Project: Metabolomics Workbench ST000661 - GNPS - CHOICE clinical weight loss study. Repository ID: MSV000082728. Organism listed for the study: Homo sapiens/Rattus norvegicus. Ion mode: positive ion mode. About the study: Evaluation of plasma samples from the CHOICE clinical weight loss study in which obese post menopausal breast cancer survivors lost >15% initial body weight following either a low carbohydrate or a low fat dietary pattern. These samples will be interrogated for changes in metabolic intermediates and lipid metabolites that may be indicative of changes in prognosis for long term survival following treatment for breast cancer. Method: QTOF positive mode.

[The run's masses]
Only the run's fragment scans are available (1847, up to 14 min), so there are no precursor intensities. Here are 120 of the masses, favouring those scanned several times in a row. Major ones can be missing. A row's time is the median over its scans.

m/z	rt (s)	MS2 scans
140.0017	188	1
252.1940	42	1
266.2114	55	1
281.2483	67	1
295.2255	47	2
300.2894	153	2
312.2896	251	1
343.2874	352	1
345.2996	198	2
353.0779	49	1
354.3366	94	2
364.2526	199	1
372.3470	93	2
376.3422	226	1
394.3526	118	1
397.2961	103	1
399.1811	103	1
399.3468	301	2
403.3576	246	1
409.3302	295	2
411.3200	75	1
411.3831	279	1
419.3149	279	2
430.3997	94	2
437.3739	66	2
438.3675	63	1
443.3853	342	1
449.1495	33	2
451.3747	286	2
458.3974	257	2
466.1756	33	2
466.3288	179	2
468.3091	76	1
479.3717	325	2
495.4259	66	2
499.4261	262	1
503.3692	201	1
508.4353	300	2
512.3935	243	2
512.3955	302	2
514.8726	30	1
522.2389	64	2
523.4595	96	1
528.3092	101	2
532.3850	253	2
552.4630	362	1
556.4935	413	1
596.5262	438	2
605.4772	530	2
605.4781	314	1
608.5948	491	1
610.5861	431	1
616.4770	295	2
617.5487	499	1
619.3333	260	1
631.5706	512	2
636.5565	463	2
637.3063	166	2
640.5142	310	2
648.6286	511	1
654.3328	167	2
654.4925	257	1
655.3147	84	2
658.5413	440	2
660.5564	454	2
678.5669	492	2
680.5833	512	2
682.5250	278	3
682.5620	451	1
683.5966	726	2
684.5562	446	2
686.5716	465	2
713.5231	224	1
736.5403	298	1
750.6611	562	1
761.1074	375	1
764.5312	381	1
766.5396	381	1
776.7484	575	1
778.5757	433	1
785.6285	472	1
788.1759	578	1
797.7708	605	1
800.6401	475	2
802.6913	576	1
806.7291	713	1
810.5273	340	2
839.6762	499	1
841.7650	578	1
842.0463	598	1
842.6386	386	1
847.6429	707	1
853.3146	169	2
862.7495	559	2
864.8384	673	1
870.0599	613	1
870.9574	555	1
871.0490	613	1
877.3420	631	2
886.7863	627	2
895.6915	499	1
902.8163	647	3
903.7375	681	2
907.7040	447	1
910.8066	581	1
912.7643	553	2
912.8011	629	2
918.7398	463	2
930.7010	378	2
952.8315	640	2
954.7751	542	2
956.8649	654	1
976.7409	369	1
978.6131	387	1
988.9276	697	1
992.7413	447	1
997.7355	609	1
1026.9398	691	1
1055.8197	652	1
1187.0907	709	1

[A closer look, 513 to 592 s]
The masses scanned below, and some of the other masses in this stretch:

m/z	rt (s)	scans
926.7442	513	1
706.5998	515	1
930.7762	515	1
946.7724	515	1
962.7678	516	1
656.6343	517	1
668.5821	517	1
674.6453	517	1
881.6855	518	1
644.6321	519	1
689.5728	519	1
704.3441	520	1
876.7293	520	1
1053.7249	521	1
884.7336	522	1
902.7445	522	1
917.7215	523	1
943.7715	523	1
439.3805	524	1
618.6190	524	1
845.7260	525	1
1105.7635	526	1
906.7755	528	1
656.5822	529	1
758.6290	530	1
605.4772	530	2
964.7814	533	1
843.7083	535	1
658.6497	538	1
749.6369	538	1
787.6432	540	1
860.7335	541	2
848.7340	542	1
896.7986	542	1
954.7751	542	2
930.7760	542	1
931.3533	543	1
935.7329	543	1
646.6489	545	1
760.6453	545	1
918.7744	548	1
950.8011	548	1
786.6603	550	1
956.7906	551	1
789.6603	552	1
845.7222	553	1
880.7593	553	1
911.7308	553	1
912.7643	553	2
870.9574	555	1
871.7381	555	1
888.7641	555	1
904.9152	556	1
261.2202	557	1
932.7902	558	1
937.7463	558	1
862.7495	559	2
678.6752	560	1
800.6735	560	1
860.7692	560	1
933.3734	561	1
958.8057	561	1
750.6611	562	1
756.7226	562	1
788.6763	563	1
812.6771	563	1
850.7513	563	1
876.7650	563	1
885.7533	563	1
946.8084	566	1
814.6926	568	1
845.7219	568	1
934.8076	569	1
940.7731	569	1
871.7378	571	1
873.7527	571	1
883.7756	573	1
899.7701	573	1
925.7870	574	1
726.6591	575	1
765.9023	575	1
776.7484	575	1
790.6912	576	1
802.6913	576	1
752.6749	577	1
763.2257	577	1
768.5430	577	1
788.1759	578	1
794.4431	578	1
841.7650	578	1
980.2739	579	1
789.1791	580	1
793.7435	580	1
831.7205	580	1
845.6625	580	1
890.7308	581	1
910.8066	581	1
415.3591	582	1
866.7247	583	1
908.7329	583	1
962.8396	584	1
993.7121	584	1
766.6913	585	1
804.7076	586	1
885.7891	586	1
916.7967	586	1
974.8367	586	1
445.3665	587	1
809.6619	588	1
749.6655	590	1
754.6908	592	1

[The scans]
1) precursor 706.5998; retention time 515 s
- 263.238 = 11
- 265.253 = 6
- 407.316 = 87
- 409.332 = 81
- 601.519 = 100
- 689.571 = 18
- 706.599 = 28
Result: Lipid: TG 40:3 (C43H76O6, [M+NH4]+). Sum composition; the individual chains are not resolved.
Peak assignments:
- 263.238 C18H31O+
- 265.253 C18H33O+
- 407.316 C25H43O4+
- 409.332 C25H45O4+
- 601.519 C39H69O4+ loss of C4H11NO2
- 689.571 C43H77O6+ loss of NH3
- 706.599 C43H80NO6+ precursor

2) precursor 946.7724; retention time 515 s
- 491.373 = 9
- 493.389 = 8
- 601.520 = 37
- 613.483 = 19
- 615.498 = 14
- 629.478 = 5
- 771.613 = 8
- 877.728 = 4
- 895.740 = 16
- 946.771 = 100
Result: Ion formula probably C57H104NO9+.
Peak assignments:
- 491.373 C30H51O5+
- 493.389 C30H53O5+
- 601.520 C39H69O4+
- 613.483 C39H65O5+
- 615.498 C39H67O5+
- 629.478 C39H65O6+
- 771.613 C48H83O7+ loss of C9H21NO2
- 946.771 C57H104NO9+ precursor

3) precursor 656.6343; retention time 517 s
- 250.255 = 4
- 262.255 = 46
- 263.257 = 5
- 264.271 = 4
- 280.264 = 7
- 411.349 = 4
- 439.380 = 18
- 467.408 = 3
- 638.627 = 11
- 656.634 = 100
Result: A weak lead: Cer 44:3;O2, C44H83NO3, [M+H-H2O]+. A better scan would help confirm this. (p = 0.69).
Peak assignments:
- 250.255 C17H32N+
- 262.255 C18H32N+
- 280.264 C18H34NO+
- 638.627 C44H80NO+ loss of H2O
- 656.634 C44H82NO2+ precursor

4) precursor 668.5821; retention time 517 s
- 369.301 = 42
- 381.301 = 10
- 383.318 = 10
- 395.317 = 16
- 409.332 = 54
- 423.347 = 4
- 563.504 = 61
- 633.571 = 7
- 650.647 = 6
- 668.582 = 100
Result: Lipid: TG 37:1 (C40H74O6, [M+NH4]+).
Peak assignments:
- 369.301 C22H41O4+
- 381.301 C23H41O4+
- 383.318 C23H43O4+
- 395.317 C24H43O4+
- 409.332 C25H45O4+
- 423.347 C26H47O4+
- 563.504 C36H67O4+ loss of C4H11NO2
- 633.571 C40H75NO4+•
- 668.582 C40H78NO6+ precursor

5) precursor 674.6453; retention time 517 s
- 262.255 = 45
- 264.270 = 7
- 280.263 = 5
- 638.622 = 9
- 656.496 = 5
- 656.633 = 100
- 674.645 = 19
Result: Comes out with scan 3, and the two masses fit one molecule, C44H83NO3, as [M+H-H2O]+ there and [M+H]+ here. A weak lead: Cer 44:3;O2, C44H83NO3, [M+H]+. (p = 0.54).
Peak assignments:
- 262.255 C18H32N+
- 264.270 C18H34N+
- 280.263 C18H34NO+
- 638.622 C44H80NO+ loss of 2 H2O
- 656.633 C44H82NO2+ loss of H2O
- 674.645 C44H84NO3+ precursor

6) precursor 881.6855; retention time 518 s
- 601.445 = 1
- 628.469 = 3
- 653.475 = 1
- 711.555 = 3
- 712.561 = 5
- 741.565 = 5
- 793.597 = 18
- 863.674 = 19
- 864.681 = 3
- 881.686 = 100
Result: Ion formula probably C53H94NaO8+.
Peak assignments:
- 653.475 C39H66NaO6+
- 793.597 C48H82NaO7+ loss of C5H12O
- 863.674 C53H92NaO7+ loss of H2O
- 881.686 C53H94NaO8+ precursor

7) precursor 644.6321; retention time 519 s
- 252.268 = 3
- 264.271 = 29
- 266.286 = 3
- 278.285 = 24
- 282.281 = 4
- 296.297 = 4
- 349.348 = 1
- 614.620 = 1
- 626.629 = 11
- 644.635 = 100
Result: ceramide; Cer 43:2;O2; C43H83NO3; [M+H-H2O]+. Only the total of carbons and double bonds is known.
Peak assignments:
- 252.268 C17H34N+
- 264.271 C18H34N+
- 266.286 C18H36N+
- 278.285 C19H36N+
- 282.281 C18H36NO+
- 296.297 C19H38NO+
- 349.348 C24H45O+
- 626.629 C43H80NO+ loss of H2O
- 644.635 C43H82NO2+ precursor

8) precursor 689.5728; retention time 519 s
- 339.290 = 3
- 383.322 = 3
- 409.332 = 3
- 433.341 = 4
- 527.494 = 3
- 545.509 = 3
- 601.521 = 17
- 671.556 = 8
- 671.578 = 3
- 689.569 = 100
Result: Appears at about the same time as scan 1, and the two masses fit one molecule, C43H76O6, as [M+NH4]+ there and [M+H]+ here. The ion is then C43H77O6+.

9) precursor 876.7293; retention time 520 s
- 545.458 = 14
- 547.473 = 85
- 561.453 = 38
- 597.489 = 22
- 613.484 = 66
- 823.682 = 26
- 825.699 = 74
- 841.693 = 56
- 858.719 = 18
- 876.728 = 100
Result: Ion formula probably C53H98NO8+. (p = 0.89). Class: Glycerolipids.
Peak assignments:
- 545.458 C35H61O4+
- 547.473 C35H63O4+
- 561.453 C35H61O5+
- 823.682 C53H91O6+ loss of 2 H2O + NH3
- 841.693 C53H93O7+ loss of H2O + NH3
- 858.719 C53H96NO7+ loss of H2O
- 876.728 C53H98NO8+ precursor

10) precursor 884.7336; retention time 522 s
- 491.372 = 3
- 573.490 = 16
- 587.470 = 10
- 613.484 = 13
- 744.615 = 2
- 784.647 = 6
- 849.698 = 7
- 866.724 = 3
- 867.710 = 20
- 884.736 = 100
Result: Ion formula C55H98NO7+; adduct and structure open. (p = 0.98). Class: Glycerolipids.
Peak assignments:
- 491.372 C30H51O5+
- 573.490 C37H65O4+
- 587.470 C37H63O5+
- 613.484 C39H65O5+
- 744.615 C46H82NO6+ loss of C9H16O
- 784.647 C49H86NO6+ loss of C6H12O
- 849.698 C55H93O6+ loss of H2O + NH3
- 866.724 C55H96NO6+ loss of H2O
- 867.710 C55H95O7+ loss of NH3
- 884.736 C55H98NO7+ precursor

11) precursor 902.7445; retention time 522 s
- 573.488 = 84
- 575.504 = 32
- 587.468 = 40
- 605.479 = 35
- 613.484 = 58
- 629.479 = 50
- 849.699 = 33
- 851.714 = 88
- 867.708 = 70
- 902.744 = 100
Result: Ion formula C55H100NO8+; adduct and structure open. (p = 0.99). Class: Glycerolipids.
Peak assignments:
- 573.488 C37H65O4+
- 575.504 C37H67O4+
- 587.468 C37H63O5+
- 605.479 C37H65O6+
- 613.484 C39H65O5+
- 629.479 C39H65O6+
- 849.699 C55H93O6+ loss of 2 H2O + NH3
- 867.708 C55H95O7+ loss of H2O + NH3
- 902.744 C55H100NO8+ precursor

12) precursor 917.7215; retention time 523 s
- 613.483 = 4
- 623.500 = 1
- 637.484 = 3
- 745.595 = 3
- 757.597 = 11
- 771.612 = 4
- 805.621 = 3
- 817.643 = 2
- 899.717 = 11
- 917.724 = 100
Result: Ion formula probably C57H98NaO7+.
Peak assignments:
- 623.500 C39H68NaO4+
- 899.717 C57H96NaO6+ loss of H2O
- 917.724 C57H98NaO7+ precursor

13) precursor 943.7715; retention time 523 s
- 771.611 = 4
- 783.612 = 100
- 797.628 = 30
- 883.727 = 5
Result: Ion formula C57H103N2O8+; adduct and structure open. This ion alone may not settle the call. (p = 0.95).
Peak assignments:
- 771.611 C48H83O7+ loss of C9H20N2O
- 783.612 C49H83O7+ loss of C8H20N2O
- 797.628 C50H85O7+ loss of C7H18N2O

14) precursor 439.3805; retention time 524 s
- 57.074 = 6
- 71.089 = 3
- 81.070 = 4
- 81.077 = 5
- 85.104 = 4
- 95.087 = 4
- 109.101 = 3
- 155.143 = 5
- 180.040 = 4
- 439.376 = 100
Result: Small ions: 109.101 C8H13+, 81.070 C6H9+. No confident formula. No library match.

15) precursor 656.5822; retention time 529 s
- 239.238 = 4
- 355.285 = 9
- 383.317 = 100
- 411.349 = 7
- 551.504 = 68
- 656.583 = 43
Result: C39H78NO6+; most likely C39H74O6 as [M+NH4]+. No structure assigned. (p = 0.99). Class: Glycerolipids.
Peak assignments:
- 239.238 C16H31O+
- 355.285 C21H39O4+
- 383.317 C23H43O4+
- 411.349 C25H47O4+
- 551.504 C35H67O4+ loss of C4H11NO2
- 656.583 C39H78NO6+ precursor

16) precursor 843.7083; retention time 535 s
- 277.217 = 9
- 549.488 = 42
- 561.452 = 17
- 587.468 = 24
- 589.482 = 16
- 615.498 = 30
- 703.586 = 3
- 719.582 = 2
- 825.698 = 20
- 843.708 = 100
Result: Ion formula C53H95O7+; adduct and structure open. This ion alone may not settle the call. (p = 0.94).
Peak assignments:
- 277.217 C18H29O2+
- 549.488 C35H65O4+
- 561.452 C35H61O5+
- 587.468 C37H63O5+
- 589.482 C37H65O5+
- 615.498 C39H67O5+
- 703.586 C44H79O6+ loss of C9H16O
- 719.582 C44H79O7+ loss of C9H16
- 825.698 C53H93O6+ loss of H2O
- 843.708 C53H95O7+ precursor

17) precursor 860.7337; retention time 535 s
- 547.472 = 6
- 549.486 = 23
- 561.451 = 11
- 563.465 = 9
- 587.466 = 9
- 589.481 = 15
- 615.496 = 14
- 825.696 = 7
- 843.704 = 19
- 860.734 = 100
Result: Ion formula probably C53H98NO7+.
Peak assignments:
- 547.472 C35H63O4+
- 549.486 C35H65O4+
- 561.451 C35H61O5+
- 563.465 C35H63O5+
- 587.466 C37H63O5+
- 589.481 C37H65O5+
- 615.496 C39H67O5+
- 825.696 C53H93O6+ loss of H2O + NH3
- 860.734 C53H98NO7+ precursor

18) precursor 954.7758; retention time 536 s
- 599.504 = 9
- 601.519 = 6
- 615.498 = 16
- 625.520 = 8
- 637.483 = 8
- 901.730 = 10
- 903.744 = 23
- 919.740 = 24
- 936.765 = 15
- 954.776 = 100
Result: Ion formula probably C59H104NO8+. (p = 0.77).
Peak assignments:
- 599.504 C39H67O4+
- 601.519 C39H69O4+
- 615.498 C39H67O5+
- 625.520 C41H69O4+
- 637.483 C41H65O5+
- 901.730 C59H97O6+ loss of 2 H2O + NH3
- 919.740 C59H99O7+ loss of H2O + NH3
- 936.765 C59H102NO7+ loss of H2O
- 954.776 C59H104NO8+ precursor

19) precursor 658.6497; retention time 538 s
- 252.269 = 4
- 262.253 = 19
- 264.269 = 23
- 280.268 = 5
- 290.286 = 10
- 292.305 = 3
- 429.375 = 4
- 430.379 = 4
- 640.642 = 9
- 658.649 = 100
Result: Cer 44:2;O2, C44H85NO3, [M+H-H2O]+; ceramide by its class-specific fragments.
Peak assignments:
- 252.269 C17H34N+
- 262.253 C18H32N+
- 264.269 C18H34N+
- 290.286 C20H36N+
- 430.379 C29H50O2+•
- 640.642 C44H82NO+ loss of H2O
- 658.649 C44H84NO2+ precursor

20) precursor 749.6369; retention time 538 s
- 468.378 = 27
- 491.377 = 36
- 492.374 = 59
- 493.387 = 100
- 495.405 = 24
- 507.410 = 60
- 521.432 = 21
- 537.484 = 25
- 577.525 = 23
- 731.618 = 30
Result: No confident formula. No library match.

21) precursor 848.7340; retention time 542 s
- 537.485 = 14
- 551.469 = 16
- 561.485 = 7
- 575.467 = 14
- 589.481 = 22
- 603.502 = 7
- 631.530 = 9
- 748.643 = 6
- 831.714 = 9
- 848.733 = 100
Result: Ion formula C52H98NO7+; adduct and structure open. (p = 0.91). Class: Glycerolipids.
Peak assignments:
- 551.469 C34H63O5+
- 561.485 C36H65O4+
- 575.467 C36H63O5+
- 589.481 C37H65O5+
- 603.502 C38H67O5+
- 631.530 C40H71O5+
- 748.643 C46H86NO6+ loss of C6H12O
- 831.714 C52H95O7+ loss of NH3
- 848.733 C52H98NO7+ precursor

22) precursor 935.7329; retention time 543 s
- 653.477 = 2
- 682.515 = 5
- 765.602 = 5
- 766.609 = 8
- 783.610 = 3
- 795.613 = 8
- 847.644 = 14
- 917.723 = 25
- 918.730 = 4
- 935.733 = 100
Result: Ion formula probably C57H100NaO8+.
Peak assignments:
- 847.644 C52H88NaO7+ loss of C5H12O
- 917.723 C57H98NaO7+ loss of H2O
- 918.730 C57H99NaO7+•
- 935.733 C57H100NaO8+ precursor

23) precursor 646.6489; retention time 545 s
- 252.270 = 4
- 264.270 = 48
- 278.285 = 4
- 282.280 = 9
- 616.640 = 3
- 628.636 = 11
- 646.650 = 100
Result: [M+H-H2O]+ of Cer 18:1;O2/25:0, C43H85NO3 (rule-based lipid annotation).
Peak assignments:
- 252.270 C17H34N+
- 264.270 C18H34N+
- 278.285 C19H36N+
- 282.280 C18H36NO+
- 616.640 C42H82NO+ loss of CH2O
- 646.650 C43H84NO2+ precursor

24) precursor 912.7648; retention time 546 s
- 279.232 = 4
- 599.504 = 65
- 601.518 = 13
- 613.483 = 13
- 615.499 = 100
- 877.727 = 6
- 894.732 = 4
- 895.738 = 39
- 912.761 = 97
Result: Ion formula C57H102NO7+; adduct and structure open. (p = 1.00). Class: Glycerolipids.
Peak assignments:
- 279.232 C18H31O2+
- 599.504 C39H67O4+
- 601.518 C39H69O4+
- 613.483 C39H65O5+
- 615.499 C39H67O5+
- 877.727 C57H97O6+ loss of H2O + NH3
- 895.738 C57H99O7+ loss of NH3
- 912.761 C57H102NO7+ precursor

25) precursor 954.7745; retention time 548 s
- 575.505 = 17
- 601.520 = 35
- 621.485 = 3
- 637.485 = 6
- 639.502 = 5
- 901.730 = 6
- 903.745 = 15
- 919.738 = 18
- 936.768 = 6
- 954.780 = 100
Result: Ion formula probably C57H105NNaO8+. This ion alone may not settle the call. (p = 0.69).
Peak assignments:
- 621.485 C39H66NaO4+
- 637.485 C39H66NaO5+
- 639.502 C39H68NaO5+
- 936.768 C57H103NNaO7+ loss of H2O
- 954.780 C57H105NNaO8+ precursor

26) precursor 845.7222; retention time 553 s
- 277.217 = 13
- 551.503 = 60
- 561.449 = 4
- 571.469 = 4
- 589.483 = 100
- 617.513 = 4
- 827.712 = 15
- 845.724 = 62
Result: Ion formula probably C53H97O7+.
Peak assignments:
- 277.217 C18H29O2+
- 551.503 C35H67O4+
- 561.449 C35H61O5+
- 589.483 C37H65O5+
- 617.513 C39H69O5+
- 827.712 C53H95O6+ loss of H2O
- 845.724 C53H97O7+ precursor

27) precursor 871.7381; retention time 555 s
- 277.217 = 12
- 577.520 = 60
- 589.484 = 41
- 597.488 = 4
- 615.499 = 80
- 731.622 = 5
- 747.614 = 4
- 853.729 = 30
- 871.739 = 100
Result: Ion formula probably C55H99O7+.
Peak assignments:
- 277.217 C18H29O2+
- 577.520 C37H69O4+
- 589.484 C37H65O5+
- 597.488 C39H65O4+
- 615.499 C39H67O5+
- 731.622 C46H83O6+ loss of C9H16O
- 747.614 C46H83O7+ loss of C9H16
- 853.729 C55H97O6+ loss of H2O
- 871.739 C55H99O7+ precursor

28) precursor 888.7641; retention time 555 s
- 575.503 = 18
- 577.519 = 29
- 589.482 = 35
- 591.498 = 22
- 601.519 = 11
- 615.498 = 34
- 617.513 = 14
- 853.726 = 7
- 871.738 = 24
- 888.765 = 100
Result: Ion formula C55H102NO7+; adduct and structure open. (p = 1.00). Class: Glycerolipids.
Peak assignments:
- 575.503 C37H67O4+
- 577.519 C37H69O4+
- 589.482 C37H65O5+
- 591.498 C37H67O5+
- 601.519 C39H69O4+
- 615.498 C39H67O5+
- 617.513 C39H69O5+
- 853.726 C55H97O6+ loss of H2O + NH3
- 871.738 C55H99O7+ loss of NH3
- 888.765 C55H102NO7+ precursor

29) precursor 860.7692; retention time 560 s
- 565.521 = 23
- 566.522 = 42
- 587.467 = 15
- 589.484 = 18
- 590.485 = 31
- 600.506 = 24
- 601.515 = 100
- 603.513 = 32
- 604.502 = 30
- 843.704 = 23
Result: Ion formula C54H102NO6+; adduct and structure open. A better scan would help confirm this.

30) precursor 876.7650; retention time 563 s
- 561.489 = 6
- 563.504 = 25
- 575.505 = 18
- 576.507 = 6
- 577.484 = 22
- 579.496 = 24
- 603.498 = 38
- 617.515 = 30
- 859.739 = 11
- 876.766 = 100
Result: Ion formula C54H102NO7+; adduct and structure open. (p = 0.95). Class: Glycerolipids.
Peak assignments:
- 561.489 C36H65O4+
- 563.504 C36H67O4+
- 575.505 C37H67O4+
- 577.484 C36H65O5+
- 603.498 C38H67O5+
- 617.515 C39H69O5+
- 859.739 C54H99O7+ loss of NH3
- 876.766 C54H102NO7+ precursor

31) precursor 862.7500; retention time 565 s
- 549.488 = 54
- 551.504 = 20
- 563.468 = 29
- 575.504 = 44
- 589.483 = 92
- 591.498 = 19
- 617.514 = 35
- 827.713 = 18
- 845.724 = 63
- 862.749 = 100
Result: C53H100NO7+; most likely C53H96O7 as [M+NH4]+. No structure assigned. (p = 0.97). Class: Glycerolipids.
Peak assignments:
- 549.488 C35H65O4+
- 551.504 C35H67O4+
- 563.468 C35H63O5+
- 575.504 C37H67O4+
- 589.483 C37H65O5+
- 591.498 C37H67O5+
- 617.514 C39H69O5+
- 827.713 C53H95O6+ loss of H2O + NH3
- 845.724 C53H97O7+ loss of NH3
- 862.749 C53H100NO7+ precursor

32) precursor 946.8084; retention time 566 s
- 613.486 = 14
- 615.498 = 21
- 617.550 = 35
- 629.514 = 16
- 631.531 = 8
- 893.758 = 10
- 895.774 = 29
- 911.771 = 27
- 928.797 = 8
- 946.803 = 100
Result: Ion formula C58H108NO8+; adduct and structure open. (p = 0.90).
Peak assignments:
- 615.498 C39H67O5+
- 617.550 C40H73O4+
- 629.514 C40H69O5+
- 631.531 C40H71O5+
- 893.758 C58H101O6+ loss of 2 H2O + NH3
- 911.771 C58H103O7+ loss of H2O + NH3
- 928.797 C58H106NO7+ loss of H2O
- 946.803 C58H108NO8+ precursor

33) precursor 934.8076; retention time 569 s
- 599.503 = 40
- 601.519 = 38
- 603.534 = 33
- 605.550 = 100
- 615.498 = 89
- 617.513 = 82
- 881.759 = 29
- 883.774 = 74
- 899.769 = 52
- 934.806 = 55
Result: Ion formula C57H108NO8+; adduct and structure open. (p = 0.95). Class: Glycerolipids.
Peak assignments:
- 601.519 C39H69O4+
- 603.534 C39H71O4+
- 605.550 C39H73O4+
- 617.513 C39H69O5+
- 881.759 C57H101O6+ loss of 2 H2O + NH3
- 899.769 C57H103O7+ loss of H2O + NH3
- 934.806 C57H108NO8+ precursor

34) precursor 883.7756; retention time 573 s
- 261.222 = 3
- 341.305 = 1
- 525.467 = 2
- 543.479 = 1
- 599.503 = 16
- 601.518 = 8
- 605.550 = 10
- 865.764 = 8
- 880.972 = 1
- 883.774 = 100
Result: C57H103O6+; most likely C57H102O6 as [M+H]+. No structure assigned. (p = 0.94). Class: Glycerolipids.
Peak assignments:
- 261.222 C18H29O+
- 341.305 C21H41O3+
- 525.467 C36H61O2+
- 543.479 C36H63O3+
- 599.503 C39H67O4+
- 601.518 C39H69O4+
- 605.550 C39H73O4+
- 865.764 C57H101O5+ loss of H2O
- 883.774 C57H103O6+ precursor

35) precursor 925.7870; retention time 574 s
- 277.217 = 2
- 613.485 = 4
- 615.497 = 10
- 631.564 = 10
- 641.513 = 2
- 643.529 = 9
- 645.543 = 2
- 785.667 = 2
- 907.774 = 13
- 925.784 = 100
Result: Ion formula probably C57H106NaO7+.
Peak assignments:
- 277.217 C18H29O2+
- 613.485 C37H66NaO5+
- 641.513 C39H70NaO5+
- 645.543 C39H74NaO5+
- 907.774 C57H104NaO6+ loss of H2O
- 925.784 C57H106NaO7+ precursor

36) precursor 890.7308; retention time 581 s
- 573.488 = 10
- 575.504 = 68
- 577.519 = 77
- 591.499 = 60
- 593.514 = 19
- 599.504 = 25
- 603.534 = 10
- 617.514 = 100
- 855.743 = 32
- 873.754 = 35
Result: Ion formula probably C57H96NO6+.
Peak assignments:
- 573.488 C37H65O4+
- 575.504 C37H67O4+
- 577.519 C37H69O4+
- 591.499 C37H67O5+
- 593.514 C37H69O5+
- 599.504 C39H67O4+
- 603.534 C39H71O4+
- 617.514 C39H69O5+

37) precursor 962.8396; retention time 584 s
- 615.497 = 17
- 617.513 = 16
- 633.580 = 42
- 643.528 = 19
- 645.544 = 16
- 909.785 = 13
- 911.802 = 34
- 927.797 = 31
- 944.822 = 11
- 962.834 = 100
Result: Ion formula C59H112NO8+; adduct and structure open. (p = 0.91). Class: Glycerolipids.
Peak assignments:
- 617.513 C39H69O5+
- 633.580 C41H77O4+
- 645.544 C41H73O5+
- 911.802 C58H105NO6+•
- 927.797 C59H107O7+ loss of H2O + NH3
- 962.834 C59H112NO8+ precursor

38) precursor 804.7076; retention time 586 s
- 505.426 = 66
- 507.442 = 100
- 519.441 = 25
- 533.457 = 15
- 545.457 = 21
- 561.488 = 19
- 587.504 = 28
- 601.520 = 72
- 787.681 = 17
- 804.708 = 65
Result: [M+NH4]+ of TG 47:3, C50H90O6 (rule-based lipid annotation).
Peak assignments:
- 505.426 C32H57O4+
- 507.442 C32H59O4+
- 519.441 C33H59O4+
- 533.457 C34H61O4+
- 545.457 C35H61O4+
- 561.488 C36H65O4+
- 587.504 C38H67O4+
- 601.520 C39H69O4+
- 787.681 C50H91O6+ loss of NH3
- 804.708 C50H94NO6+ precursor

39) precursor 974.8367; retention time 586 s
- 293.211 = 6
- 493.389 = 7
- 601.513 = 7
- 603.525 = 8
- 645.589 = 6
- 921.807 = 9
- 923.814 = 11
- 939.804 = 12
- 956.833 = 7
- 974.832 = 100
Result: Losses from the precursor: H2O to 956.833, H2O + NH3 to 939.804. No confident formula. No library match.

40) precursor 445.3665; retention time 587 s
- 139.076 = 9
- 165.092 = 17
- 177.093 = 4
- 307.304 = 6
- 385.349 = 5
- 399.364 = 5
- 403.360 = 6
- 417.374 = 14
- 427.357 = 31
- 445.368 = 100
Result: Ion formula C29H49O3+; adduct and structure open. (p = 0.98).
Peak assignments:
- 139.076 C8H11O2+
- 165.092 C10H13O2+
- 177.093 C11H13O2+
- 385.349 C27H45O+ loss of C2H4O2
- 399.364 C28H47O+ loss of CH2O2
- 403.360 C27H47O2+ loss of C2H2O
- 417.374 C28H49O2+ loss of CO
- 427.357 C29H47O2+ loss of H2O
- 445.368 C29H49O3+ precursor

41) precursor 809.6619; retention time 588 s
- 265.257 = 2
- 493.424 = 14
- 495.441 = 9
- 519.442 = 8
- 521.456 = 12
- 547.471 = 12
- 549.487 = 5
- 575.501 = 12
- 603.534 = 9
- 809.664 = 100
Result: Comes out with scan 38, and together they fit one molecule, C50H90O6, as [M+NH4]+ there and [M+Na]+ here. The ion is then C50H90NaO6+.
Peak assignments:
- 575.501 C35H68NaO4+
- 809.664 C50H90NaO6+ precursor

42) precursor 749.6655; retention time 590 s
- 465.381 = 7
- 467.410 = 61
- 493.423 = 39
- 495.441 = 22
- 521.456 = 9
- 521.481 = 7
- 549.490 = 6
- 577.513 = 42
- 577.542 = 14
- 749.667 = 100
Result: Ion formula probably C47H89O6+.
Peak assignments:
- 467.410 C29H55O4+
- 493.423 C31H57O4+
- 495.441 C31H59O4+
- 521.456 C33H61O4+
- 549.490 C35H65O4+
- 749.667 C47H89O6+ precursor

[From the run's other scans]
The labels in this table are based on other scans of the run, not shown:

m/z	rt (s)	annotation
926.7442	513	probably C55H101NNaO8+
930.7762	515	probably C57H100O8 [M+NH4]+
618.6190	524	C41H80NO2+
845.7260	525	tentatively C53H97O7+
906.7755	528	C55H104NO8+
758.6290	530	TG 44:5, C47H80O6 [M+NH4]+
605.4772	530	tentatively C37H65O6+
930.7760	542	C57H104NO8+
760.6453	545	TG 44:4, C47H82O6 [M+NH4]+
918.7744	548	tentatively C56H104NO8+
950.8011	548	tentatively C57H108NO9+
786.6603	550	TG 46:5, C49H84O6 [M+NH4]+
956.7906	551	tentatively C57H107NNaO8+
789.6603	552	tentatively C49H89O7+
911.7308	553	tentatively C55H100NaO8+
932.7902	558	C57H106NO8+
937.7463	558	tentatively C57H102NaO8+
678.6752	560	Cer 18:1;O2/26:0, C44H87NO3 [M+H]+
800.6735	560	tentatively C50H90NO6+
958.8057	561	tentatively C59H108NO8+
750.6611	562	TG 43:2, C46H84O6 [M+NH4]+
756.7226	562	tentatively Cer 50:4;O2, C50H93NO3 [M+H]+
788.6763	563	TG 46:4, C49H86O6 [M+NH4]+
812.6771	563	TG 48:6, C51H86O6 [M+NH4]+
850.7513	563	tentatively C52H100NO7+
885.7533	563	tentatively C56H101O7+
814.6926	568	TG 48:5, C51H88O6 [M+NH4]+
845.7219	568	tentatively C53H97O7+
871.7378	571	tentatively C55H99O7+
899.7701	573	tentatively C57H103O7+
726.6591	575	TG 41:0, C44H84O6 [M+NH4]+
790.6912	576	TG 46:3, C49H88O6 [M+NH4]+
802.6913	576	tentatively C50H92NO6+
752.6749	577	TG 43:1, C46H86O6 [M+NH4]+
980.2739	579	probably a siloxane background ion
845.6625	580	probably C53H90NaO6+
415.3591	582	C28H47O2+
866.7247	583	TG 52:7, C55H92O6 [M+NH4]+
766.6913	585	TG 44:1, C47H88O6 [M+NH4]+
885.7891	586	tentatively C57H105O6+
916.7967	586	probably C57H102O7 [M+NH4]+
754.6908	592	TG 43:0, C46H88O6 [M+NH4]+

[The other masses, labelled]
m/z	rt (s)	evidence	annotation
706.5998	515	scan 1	TG 40:3, C43H76O6 [M+NH4]+
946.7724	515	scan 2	tentatively C57H104NO9+
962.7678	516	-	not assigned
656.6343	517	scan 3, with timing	probably [M+H-H2O]+ of the molecule that gives 674.6453 (tentatively Cer 44:3;O2)
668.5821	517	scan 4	TG 37:1, C40H74O6 [M+NH4]+
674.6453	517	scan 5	tentatively Cer 44:3;O2, C44H83NO3 [M+H]+
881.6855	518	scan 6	tentatively C53H94NaO8+
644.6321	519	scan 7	Cer 43:2;O2, C43H83NO3 [M+H-H2O]+
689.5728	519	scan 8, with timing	probably [M+H]+ of the molecule that gives 706.5998 (TG 40:3)
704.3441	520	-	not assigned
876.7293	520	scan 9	tentatively C53H98NO8+
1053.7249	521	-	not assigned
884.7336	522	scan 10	C55H98NO7+
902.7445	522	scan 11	C55H100NO8+
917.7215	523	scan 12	tentatively C57H98NaO7+
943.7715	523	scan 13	probably C57H103N2O8+
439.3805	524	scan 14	not assigned
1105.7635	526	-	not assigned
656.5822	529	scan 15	probably C39H74O6 [M+NH4]+
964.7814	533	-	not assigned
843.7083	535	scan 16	probably C53H95O7+
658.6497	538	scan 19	Cer 44:2;O2, C44H85NO3 [M+H-H2O]+
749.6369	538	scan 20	not assigned
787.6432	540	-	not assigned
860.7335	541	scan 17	tentatively C53H98NO7+
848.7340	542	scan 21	C52H98NO7+
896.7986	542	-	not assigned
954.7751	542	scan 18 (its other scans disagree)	tentatively C59H104NO8+
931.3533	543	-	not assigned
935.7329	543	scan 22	tentatively C57H100NaO8+
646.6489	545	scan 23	Cer 18:1;O2/25:0, C43H85NO3 [M+H-H2O]+
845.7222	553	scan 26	tentatively C53H97O7+
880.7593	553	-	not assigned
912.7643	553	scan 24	C57H102NO7+
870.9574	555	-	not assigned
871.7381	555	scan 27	tentatively C55H99O7+
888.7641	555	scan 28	C55H102NO7+
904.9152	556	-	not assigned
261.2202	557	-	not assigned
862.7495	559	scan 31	probably C53H96O7 [M+NH4]+
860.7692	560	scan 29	probably C54H102NO6+
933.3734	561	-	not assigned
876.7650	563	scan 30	C54H102NO7+
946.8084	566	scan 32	C58H108NO8+
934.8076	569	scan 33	C57H108NO8+
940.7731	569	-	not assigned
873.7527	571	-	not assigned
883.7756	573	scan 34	probably C57H102O6 [M+H]+
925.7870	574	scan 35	tentatively C57H106NaO7+
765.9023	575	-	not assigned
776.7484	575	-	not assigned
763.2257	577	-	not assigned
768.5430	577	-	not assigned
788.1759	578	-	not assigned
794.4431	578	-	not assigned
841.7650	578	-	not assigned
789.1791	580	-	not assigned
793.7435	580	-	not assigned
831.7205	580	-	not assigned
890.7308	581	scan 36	tentatively C57H96NO6+
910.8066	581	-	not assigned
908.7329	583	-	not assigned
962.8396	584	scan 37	C59H112NO8+
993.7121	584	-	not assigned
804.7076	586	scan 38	TG 47:3, C50H90O6 [M+NH4]+
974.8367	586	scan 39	not assigned
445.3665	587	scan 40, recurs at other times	C29H49O3+ (perhaps background, or a peak's tail)
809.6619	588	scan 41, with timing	probably [M+Na]+ of the molecule that gives 804.7076 (TG 47:3)
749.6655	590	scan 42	tentatively C47H89O6+

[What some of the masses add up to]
- At 515 s, 2 masses probably come from one molecule, TG 40:3 (C43H76O6): 706.5998 [M+NH4]+ and 689.5728 [M+H]+.
- At 517 s, 2 masses probably come from one molecule, tentatively Cer 44:3;O2 (C44H83NO3): 674.6453 [M+H]+ and 656.6343 [M+H-H2O]+.
- At 586 s, 2 masses probably come from one molecule, TG 47:3 (C50H90O6): 804.7076 [M+NH4]+ and 809.6619 [M+Na]+.